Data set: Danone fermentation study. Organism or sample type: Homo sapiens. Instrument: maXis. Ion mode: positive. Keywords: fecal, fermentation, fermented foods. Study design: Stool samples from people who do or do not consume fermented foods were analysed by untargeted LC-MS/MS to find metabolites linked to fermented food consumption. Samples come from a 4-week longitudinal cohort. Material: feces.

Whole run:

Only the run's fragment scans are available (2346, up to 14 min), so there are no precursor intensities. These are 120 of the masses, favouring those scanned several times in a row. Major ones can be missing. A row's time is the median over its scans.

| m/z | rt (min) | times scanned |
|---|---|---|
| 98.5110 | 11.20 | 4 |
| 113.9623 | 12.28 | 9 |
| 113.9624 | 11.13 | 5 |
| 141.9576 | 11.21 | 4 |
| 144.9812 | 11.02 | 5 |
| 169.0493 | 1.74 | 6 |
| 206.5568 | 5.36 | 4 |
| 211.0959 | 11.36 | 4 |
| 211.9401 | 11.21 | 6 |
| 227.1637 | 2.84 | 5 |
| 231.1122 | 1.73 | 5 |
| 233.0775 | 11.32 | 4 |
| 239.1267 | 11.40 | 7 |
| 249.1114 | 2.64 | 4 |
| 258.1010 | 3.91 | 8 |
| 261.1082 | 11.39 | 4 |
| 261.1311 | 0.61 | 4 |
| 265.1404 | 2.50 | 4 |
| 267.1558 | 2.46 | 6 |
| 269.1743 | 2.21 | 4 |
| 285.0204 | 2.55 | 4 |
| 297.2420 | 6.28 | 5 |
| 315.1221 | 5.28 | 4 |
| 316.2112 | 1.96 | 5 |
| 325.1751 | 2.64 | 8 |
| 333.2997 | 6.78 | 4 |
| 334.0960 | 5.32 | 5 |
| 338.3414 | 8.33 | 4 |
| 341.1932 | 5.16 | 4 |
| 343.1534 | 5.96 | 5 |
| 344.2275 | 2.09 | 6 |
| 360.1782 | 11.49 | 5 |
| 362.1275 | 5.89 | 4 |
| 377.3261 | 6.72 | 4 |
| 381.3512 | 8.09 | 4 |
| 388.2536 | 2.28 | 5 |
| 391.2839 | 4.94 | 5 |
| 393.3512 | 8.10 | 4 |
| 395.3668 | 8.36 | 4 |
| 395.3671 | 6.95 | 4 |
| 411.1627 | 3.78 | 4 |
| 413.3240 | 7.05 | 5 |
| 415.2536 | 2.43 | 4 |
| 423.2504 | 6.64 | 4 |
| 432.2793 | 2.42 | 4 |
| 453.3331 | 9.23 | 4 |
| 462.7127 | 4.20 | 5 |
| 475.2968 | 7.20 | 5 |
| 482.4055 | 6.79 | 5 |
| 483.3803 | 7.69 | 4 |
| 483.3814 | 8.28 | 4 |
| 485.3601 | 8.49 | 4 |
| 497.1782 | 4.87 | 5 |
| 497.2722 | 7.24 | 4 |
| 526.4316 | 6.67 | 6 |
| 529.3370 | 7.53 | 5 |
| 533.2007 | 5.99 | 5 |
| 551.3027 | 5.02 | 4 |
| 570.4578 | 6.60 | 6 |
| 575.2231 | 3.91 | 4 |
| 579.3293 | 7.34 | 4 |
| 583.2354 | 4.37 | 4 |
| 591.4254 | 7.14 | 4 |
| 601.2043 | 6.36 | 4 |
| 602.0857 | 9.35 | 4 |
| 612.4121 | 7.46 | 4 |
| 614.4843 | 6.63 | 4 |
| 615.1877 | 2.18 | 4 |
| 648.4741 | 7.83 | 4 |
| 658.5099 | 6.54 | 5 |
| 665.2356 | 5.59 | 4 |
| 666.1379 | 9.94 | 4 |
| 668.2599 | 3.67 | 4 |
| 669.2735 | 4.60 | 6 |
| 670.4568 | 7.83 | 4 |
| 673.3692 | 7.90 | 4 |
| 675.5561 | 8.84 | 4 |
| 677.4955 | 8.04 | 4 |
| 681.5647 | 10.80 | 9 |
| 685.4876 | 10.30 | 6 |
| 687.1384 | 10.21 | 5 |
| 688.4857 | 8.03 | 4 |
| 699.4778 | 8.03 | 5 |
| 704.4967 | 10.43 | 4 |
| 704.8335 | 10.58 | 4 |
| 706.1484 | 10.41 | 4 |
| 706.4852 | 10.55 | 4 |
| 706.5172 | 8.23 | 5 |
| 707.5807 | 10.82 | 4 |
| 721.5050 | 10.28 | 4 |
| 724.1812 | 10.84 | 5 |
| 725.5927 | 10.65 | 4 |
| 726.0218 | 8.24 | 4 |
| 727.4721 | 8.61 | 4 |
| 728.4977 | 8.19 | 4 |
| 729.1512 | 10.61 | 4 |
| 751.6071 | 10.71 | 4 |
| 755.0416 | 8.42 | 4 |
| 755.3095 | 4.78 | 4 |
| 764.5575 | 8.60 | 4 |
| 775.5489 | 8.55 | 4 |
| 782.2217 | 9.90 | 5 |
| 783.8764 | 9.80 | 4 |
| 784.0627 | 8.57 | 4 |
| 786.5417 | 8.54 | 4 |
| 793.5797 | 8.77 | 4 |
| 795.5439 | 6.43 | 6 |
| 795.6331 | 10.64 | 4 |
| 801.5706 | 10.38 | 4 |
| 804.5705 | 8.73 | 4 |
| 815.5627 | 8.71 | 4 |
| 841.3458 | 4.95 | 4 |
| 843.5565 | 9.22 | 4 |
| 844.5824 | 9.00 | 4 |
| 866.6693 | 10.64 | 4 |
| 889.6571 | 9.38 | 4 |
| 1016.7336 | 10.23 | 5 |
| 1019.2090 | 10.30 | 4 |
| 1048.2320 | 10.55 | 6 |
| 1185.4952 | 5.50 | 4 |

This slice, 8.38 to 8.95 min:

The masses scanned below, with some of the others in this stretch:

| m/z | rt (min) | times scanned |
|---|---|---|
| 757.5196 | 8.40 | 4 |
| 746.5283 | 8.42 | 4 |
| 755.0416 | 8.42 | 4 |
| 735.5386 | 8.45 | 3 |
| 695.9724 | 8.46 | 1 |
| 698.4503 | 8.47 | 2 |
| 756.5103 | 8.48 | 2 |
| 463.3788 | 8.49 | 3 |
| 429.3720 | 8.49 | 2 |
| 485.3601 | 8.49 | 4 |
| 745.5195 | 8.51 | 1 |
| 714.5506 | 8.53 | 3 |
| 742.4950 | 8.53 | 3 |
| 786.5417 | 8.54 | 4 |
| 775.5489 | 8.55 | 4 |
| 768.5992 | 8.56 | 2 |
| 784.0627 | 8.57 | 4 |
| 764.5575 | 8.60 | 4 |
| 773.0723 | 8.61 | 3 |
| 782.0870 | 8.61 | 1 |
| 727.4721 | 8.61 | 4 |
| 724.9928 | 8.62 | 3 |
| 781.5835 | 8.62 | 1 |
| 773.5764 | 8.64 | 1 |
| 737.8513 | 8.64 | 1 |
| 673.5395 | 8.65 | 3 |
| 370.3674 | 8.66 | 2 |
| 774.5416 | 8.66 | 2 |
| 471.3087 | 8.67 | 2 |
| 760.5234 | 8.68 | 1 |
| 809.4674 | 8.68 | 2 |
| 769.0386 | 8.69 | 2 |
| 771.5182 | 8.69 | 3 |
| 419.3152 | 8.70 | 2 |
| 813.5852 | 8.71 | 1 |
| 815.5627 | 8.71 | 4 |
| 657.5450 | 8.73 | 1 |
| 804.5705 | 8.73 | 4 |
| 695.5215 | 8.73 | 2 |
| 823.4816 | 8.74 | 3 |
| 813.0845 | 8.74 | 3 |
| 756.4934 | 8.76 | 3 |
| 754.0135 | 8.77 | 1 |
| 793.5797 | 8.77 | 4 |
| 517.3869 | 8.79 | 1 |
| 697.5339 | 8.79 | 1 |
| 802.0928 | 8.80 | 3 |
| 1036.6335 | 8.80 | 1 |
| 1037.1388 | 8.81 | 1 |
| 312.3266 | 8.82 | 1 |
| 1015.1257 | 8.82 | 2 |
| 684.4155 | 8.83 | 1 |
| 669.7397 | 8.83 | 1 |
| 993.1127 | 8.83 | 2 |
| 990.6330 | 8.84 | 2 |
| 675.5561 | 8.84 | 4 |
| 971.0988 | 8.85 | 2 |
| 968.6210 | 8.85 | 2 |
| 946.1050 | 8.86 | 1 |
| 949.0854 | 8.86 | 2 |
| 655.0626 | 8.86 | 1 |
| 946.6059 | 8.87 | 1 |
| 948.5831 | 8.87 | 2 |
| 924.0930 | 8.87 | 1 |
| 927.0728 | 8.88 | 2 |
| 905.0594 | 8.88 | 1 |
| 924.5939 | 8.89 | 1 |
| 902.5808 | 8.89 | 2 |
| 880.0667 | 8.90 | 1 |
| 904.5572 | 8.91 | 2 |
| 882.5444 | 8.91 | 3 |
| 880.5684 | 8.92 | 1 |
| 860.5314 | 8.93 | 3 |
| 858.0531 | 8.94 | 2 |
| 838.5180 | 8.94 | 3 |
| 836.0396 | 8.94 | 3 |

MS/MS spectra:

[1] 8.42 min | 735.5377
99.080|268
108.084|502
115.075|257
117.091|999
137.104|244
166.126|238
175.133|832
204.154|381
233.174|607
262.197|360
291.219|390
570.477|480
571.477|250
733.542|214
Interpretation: Unknown.

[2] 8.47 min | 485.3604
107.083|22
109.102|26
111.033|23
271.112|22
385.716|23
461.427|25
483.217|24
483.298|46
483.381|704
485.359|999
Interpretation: Best ion formula, uncertain: C29H50NaO4+. This ion alone may not settle the call.

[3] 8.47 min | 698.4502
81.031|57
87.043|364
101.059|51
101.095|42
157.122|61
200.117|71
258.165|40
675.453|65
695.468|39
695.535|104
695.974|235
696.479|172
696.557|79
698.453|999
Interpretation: Low-mass fragments fit 157.122 C9H17O2+, 87.043 C4H7O2+.

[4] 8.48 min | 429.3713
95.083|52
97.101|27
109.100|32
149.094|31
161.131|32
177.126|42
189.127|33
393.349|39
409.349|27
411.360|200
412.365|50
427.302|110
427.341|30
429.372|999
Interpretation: Best ion formula, uncertain: C29H49O2+.

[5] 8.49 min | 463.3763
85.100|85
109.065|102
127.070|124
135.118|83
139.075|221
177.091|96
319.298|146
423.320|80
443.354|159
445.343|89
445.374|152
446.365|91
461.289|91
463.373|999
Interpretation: Low-mass fragments fit 109.065 C7H9O+, 85.100 C6H13+.

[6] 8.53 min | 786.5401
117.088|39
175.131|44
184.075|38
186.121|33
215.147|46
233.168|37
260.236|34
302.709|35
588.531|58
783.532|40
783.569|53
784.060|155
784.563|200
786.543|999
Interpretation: Best ion formula, uncertain: C46H77NO7P+. A better scan would help confirm this.

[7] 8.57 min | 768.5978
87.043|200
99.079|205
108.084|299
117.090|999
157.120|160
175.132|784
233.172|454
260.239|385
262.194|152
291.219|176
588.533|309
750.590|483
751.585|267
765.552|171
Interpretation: Best ion formula, uncertain: C44H82NO9+. A better scan would help confirm this.

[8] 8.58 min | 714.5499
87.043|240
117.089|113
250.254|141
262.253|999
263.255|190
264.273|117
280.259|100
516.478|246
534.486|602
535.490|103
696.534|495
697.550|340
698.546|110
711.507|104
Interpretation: A weak lead: HexCer 34:2;O3, C40H75NO9, [M+H]+. A better scan would help confirm this.
Peaks:
  m/z 87.043 C4H7O2+
  m/z 262.253 C18H32N+
  m/z 516.478 C34H62NO2+
  m/z 534.486 C34H64NO3+
  m/z 697.550 C40H75NO8+•

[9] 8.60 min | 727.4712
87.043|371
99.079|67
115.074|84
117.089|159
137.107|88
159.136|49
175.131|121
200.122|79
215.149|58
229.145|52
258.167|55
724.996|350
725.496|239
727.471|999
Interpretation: Low-mass fragments fit 137.107 C8H13N2+.

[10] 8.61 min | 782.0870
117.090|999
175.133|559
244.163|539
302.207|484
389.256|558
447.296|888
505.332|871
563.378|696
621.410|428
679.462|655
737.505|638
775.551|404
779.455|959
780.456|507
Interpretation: No annotation.

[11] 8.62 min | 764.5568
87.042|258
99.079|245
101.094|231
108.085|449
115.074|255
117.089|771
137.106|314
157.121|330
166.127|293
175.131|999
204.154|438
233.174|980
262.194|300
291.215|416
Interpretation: Best ion formula, uncertain: C44H79NO7P+. A better scan would help confirm this.

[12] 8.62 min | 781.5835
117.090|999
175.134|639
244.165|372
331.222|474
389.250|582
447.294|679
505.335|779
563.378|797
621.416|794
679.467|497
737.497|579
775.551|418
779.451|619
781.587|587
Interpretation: Unknown.

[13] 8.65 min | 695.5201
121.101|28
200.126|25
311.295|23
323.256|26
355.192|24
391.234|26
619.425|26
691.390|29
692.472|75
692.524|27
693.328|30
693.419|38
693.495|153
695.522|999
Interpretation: Best ion formula, uncertain: C42H72NaO6+. This ion alone may not settle the call.

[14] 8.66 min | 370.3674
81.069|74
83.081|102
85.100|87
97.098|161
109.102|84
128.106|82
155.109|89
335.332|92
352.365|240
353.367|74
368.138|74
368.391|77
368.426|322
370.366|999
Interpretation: Best ion formula, uncertain: C23H48NO2+.

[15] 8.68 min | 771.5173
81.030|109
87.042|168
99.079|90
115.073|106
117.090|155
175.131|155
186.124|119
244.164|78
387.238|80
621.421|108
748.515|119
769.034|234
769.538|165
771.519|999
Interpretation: Best ion formula, uncertain: C42H76O10P+. The call may need more than this one scan.

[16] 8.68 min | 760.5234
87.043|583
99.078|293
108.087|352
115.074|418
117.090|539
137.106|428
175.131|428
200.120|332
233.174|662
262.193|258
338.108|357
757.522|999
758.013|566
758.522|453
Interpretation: Not annotated.

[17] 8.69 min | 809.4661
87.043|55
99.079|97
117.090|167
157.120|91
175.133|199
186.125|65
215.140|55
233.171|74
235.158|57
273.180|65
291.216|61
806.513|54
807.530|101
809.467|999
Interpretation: Best ion formula, uncertain: C43H69O14+. A better scan would help confirm this.

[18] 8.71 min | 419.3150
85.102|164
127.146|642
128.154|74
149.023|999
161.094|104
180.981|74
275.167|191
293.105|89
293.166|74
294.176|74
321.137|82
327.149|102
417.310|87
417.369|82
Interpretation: The ion is C26H43O4+.

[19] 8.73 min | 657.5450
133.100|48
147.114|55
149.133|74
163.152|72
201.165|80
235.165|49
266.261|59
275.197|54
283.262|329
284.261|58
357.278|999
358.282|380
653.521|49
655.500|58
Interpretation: C42H73O5+; most likely C42H72O5 as [M+H]+. No structure assigned. Likely class: Steroids and steroid derivatives. A better scan would help confirm this.
Peaks:
  m/z 149.133 C11H17+
  m/z 283.262 C18H35O2+
  m/z 357.278 C24H37O2+
Possible structures for C42H72O5 [M+H]+ (probability):
  CCCCCCCCC=CCCCCCCCC(=O)OC1CCC2(C)C(CCC3C2CC(O)C2(C)C(C(C)CCC(=O)O)CCC32)C1: 23%
  CCCCCCCCC=CCCCCCCCC(=O)OC1CCC2(C)C(C1)CC(O)C1C2CCC2(C)C(C(C)CCC(=O)O)CCC12 (in silico): 6%
  CCCCCCCCC=CCCCCCCCC(=O)OC1CC2CC(O)CCC2(C)C2CCC3(C)C(C(C)CCC(=O)O)CCC3C12: 3%
  something else: 68%

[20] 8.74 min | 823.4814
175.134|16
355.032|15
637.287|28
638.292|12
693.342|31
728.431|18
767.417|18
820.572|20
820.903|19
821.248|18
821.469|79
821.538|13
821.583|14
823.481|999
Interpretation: The ion is C42H72NaO14+. A better scan would help confirm this.

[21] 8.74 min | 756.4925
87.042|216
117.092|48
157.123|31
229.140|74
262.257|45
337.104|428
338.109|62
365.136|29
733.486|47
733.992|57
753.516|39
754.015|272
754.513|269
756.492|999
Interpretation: Best ion formula, uncertain: C40H70NO12+. A better scan would help confirm this.

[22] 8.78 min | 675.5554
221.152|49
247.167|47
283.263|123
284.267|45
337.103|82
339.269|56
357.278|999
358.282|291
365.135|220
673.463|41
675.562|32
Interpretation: Best ion formula, uncertain: C42H75O6+.
Peaks:
  m/z 221.152 C14H21O2+
  m/z 283.263 C18H35O2+
  m/z 339.269 C24H35O+
  m/z 357.278 C24H37O2+
  m/z 675.562 C42H75O6+ (precursor)
Possible structures for C42H74O6 [M+H]+ (probability):
  CCCCCCC(O)CCCCCCCCCCC(=O)OC1CCC2(C)C(CCC3C2CC(O)C2(C)C(C(C)CCC(=O)O)CCC32)C1 (in silico): 7%
  CCCCCCC(O)CCCCCCCCCCC(=O)OC1CCC2(C)C(C1)CC(O)C1C2CCC2(C)C(C(C)CCC(=O)O)CCC12 (in silico): 4%
  something else: 89%

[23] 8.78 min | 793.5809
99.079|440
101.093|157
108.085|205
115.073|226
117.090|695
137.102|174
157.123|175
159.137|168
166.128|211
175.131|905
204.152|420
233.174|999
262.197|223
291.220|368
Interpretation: Low-mass fragments fit 157.123 C9H17O2+.

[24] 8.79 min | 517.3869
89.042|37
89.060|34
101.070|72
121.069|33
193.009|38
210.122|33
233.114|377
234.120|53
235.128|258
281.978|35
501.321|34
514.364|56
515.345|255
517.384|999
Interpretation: The ion is C30H54NaO5+. A better scan would help confirm this.

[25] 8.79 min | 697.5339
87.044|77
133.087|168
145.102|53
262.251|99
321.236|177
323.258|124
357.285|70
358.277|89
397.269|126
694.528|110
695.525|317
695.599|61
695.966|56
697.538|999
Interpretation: Best ion formula, uncertain: C42H74NaO6+. This ion alone may not settle the call.

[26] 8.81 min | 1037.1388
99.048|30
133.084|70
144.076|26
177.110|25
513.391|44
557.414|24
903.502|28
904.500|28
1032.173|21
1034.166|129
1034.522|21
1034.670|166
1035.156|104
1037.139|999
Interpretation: Low-mass fragments fit 144.076 C5H10N3O2+.

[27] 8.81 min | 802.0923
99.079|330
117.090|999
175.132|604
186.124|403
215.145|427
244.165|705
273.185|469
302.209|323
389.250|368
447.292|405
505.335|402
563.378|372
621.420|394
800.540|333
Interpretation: No annotation.

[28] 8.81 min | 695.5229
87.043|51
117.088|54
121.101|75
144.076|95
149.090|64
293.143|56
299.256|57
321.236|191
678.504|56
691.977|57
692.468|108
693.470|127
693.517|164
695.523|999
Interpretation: Best ion formula, uncertain: C42H72NaO6+. This ion alone may not settle the call.

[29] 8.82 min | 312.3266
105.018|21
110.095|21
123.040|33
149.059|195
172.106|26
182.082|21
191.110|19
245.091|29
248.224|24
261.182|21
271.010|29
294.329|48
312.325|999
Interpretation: Best ion formula, uncertain: C20H42NO+. A better scan would help confirm this.

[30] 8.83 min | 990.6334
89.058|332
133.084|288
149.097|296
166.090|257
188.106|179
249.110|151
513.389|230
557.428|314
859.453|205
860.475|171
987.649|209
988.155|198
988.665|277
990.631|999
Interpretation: No confident match or formula.

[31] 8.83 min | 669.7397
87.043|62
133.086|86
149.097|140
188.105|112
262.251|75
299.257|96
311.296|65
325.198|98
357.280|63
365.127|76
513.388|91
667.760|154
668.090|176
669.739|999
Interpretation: Low-mass fragments fit 149.097 C10H13O+, 133.086 C6H13O3+, 87.043 C4H7O2+. Commonly read as 133.086 (polyethylene glycol unit), though other structures fit.

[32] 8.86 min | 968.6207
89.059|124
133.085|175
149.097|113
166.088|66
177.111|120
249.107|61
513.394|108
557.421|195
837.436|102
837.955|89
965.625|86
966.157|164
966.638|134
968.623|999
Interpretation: Low-mass fragments fit 89.059 C4H9O2+. Commonly read as 89.059 (polyethylene glycol unit), though other structures fit.

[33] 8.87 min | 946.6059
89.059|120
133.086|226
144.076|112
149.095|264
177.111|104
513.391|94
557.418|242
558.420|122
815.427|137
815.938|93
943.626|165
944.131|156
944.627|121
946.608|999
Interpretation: Low-mass fragments fit 144.076 C5H10N3O2+, 133.086 C6H13O3+, 89.059 C4H9O2+. Commonly read as 133.086 (polyethylene glycol unit), 89.059 (polyethylene glycol unit), though other structures fit.

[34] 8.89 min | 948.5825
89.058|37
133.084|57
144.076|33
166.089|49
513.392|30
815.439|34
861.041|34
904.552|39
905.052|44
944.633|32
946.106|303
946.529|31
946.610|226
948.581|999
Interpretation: Low-mass fragments fit 144.076 C5H10N3O2+.

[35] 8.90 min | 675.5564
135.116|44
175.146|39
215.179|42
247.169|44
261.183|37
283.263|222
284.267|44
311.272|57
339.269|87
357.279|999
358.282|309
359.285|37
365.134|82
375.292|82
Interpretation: C42H75O6+; most likely C42H74O6 as [M+H]+. No structure assigned.
Peaks:
  m/z 135.116 C10H15+
  m/z 215.179 C16H23+
  m/z 247.169 C16H23O2+
  m/z 283.263 C18H35O2+
  m/z 311.272 C23H35+
  m/z 339.269 C24H35O+
  m/z 357.279 C24H37O2+
Possible structures for C42H74O6 [M+H]+ (probability):
  CCCCCCC(O)CCCCCCCCCCC(=O)OC1CCC2(C)C(CCC3C2CC(O)C2(C)C(C(C)CCC(=O)O)CCC32)C1 (in silico): 8%
  CCCCCCC(O)CCCCCCCCCCC(=O)OC1CCC2(C)C(C1)CC(O)C1C2CCC2(C)C(C(C)CCC(=O)O)CCC12 (in silico): 6%
  something else: 86%

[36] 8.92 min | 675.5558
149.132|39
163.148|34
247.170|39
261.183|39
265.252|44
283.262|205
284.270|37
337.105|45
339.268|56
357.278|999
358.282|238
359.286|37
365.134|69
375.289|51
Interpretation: C42H75O6+; most likely C42H74O6 as [M+H]+. No structure assigned. Likely class: Steroids and steroid derivatives.
Peaks:
  m/z 265.252 C18H33O+
  m/z 283.262 C18H35O2+
  m/z 339.268 C24H35O+
  m/z 357.278 C24H37O2+
  m/z 375.289 C24H39O3+
Possible structures for C42H74O6 [M+H]+ (probability):
  CCCCCCC(O)CCCCCCCCCCC(=O)OC1CCC2(C)C(CCC3C2CC(O)C2(C)C(C(C)CCC(=O)O)CCC32)C1 (in silico): 8%
  CCCCCCC(O)CCCCCCCCCCC(=O)OC1CCC2(C)C(C1)CC(O)C1C2CCC2(C)C(C(C)CCC(=O)O)CCC12 (in silico): 6%
  something else: 86%

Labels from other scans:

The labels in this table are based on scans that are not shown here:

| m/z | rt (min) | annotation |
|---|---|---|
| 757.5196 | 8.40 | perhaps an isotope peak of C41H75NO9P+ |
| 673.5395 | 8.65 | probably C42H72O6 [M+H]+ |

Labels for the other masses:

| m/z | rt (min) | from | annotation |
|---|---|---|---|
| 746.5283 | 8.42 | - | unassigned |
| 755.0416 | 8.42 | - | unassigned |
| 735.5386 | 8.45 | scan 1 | unassigned |
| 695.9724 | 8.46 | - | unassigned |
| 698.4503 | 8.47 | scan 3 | unassigned |
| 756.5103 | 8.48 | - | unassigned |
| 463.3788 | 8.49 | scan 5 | unassigned |
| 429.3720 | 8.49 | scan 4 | tentatively C29H49O2+ |
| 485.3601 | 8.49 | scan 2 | tentatively C29H50NaO4+ |
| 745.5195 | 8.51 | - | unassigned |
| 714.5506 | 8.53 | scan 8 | tentatively HexCer 34:2;O3, C40H75NO9 [M+H]+ |
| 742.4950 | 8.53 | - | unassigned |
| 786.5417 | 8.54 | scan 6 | tentatively C46H77NO7P+ |
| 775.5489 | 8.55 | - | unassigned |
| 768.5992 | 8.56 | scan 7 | tentatively C44H82NO9+ |
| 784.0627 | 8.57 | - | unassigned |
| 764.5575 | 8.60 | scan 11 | tentatively C44H79NO7P+ |
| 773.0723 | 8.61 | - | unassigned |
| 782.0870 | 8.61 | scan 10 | unassigned |
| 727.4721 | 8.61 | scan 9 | unassigned |
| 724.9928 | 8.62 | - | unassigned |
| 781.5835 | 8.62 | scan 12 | unassigned |
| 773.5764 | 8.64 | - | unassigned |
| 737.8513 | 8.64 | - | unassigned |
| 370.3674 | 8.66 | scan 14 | tentatively C23H48NO2+ |
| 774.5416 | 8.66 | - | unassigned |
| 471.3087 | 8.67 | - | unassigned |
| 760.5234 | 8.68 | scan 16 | unassigned |
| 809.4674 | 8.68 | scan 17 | tentatively C43H69O14+ |
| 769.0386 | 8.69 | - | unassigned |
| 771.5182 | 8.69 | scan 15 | tentatively C42H76O10P+ |
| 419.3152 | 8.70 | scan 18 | probably C26H43O4+ |
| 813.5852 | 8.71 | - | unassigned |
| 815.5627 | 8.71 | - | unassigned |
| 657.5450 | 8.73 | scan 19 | probably C42H72O5 [M+H]+ |
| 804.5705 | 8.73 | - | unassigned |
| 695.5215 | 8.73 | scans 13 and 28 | tentatively C42H72NaO6+ |
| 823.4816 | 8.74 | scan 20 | probably C42H72NaO14+ |
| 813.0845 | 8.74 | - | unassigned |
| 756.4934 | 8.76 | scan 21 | tentatively C40H70NO12+ |
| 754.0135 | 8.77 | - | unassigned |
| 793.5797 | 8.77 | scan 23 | unassigned |
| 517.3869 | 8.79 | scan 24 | probably C30H54NaO5+ |
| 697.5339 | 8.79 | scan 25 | tentatively C42H74NaO6+ |
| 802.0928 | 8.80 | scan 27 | unassigned |
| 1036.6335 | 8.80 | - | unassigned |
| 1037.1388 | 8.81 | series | probably a PEG-type polymer or detergent, in a series with steps of C2H4O |
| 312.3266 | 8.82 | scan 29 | tentatively C20H42NO+ |
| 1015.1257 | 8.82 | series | probably a PEG-type polymer or detergent, in a series with steps of C2H4O |
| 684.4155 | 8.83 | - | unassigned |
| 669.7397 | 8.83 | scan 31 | unassigned |
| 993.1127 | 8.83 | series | probably a PEG-type polymer or detergent, in a series with steps of C2H4O |
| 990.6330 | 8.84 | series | probably a PEG-type polymer or detergent, in a series with steps of C2H4O |
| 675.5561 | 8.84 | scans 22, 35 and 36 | probably C42H74O6 [M+H]+ |
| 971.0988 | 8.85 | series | probably a PEG-type polymer or detergent, in a series with steps of C2H4O |
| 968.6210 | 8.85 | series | probably a PEG-type polymer or detergent, in a series with steps of C2H4O |
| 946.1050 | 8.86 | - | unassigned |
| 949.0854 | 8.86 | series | probably a PEG-type polymer or detergent, in a series with steps of C2H4O |
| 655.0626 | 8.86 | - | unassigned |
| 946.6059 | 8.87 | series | probably a PEG-type polymer or detergent, in a series with steps of C2H4O |
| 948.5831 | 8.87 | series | probably a PEG-type polymer or detergent, in a series with steps of C2H4O |
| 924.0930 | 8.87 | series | probably a PEG-type polymer or detergent, in a series with steps of C2H4O |
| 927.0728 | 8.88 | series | probably a PEG-type polymer or detergent, in a series with steps of C2H4O |
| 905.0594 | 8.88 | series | probably a PEG-type polymer or detergent, in a series with steps of C2H4O |
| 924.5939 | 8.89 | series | probably a PEG-type polymer or detergent, in a series with steps of C2H4O |
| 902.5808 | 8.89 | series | probably a PEG-type polymer or detergent, in a series with steps of C2H4O |
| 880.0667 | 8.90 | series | probably a PEG-type polymer or detergent, in a series with steps of C2H4O |
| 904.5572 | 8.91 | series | probably a PEG-type polymer or detergent, in a series with steps of C2H4O |
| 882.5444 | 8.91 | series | probably a PEG-type polymer or detergent, in a series with steps of C2H4O |
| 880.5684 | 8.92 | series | probably a PEG-type polymer or detergent, in a series with steps of C2H4O |
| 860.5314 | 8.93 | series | probably a PEG-type polymer or detergent, in a series with steps of C2H4O |
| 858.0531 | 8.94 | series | probably a PEG-type polymer or detergent, in a series with steps of C2H4O |
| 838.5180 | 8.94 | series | probably a PEG-type polymer or detergent, in a series with steps of C2H4O |
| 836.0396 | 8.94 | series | probably a PEG-type polymer or detergent, in a series with steps of C2H4O |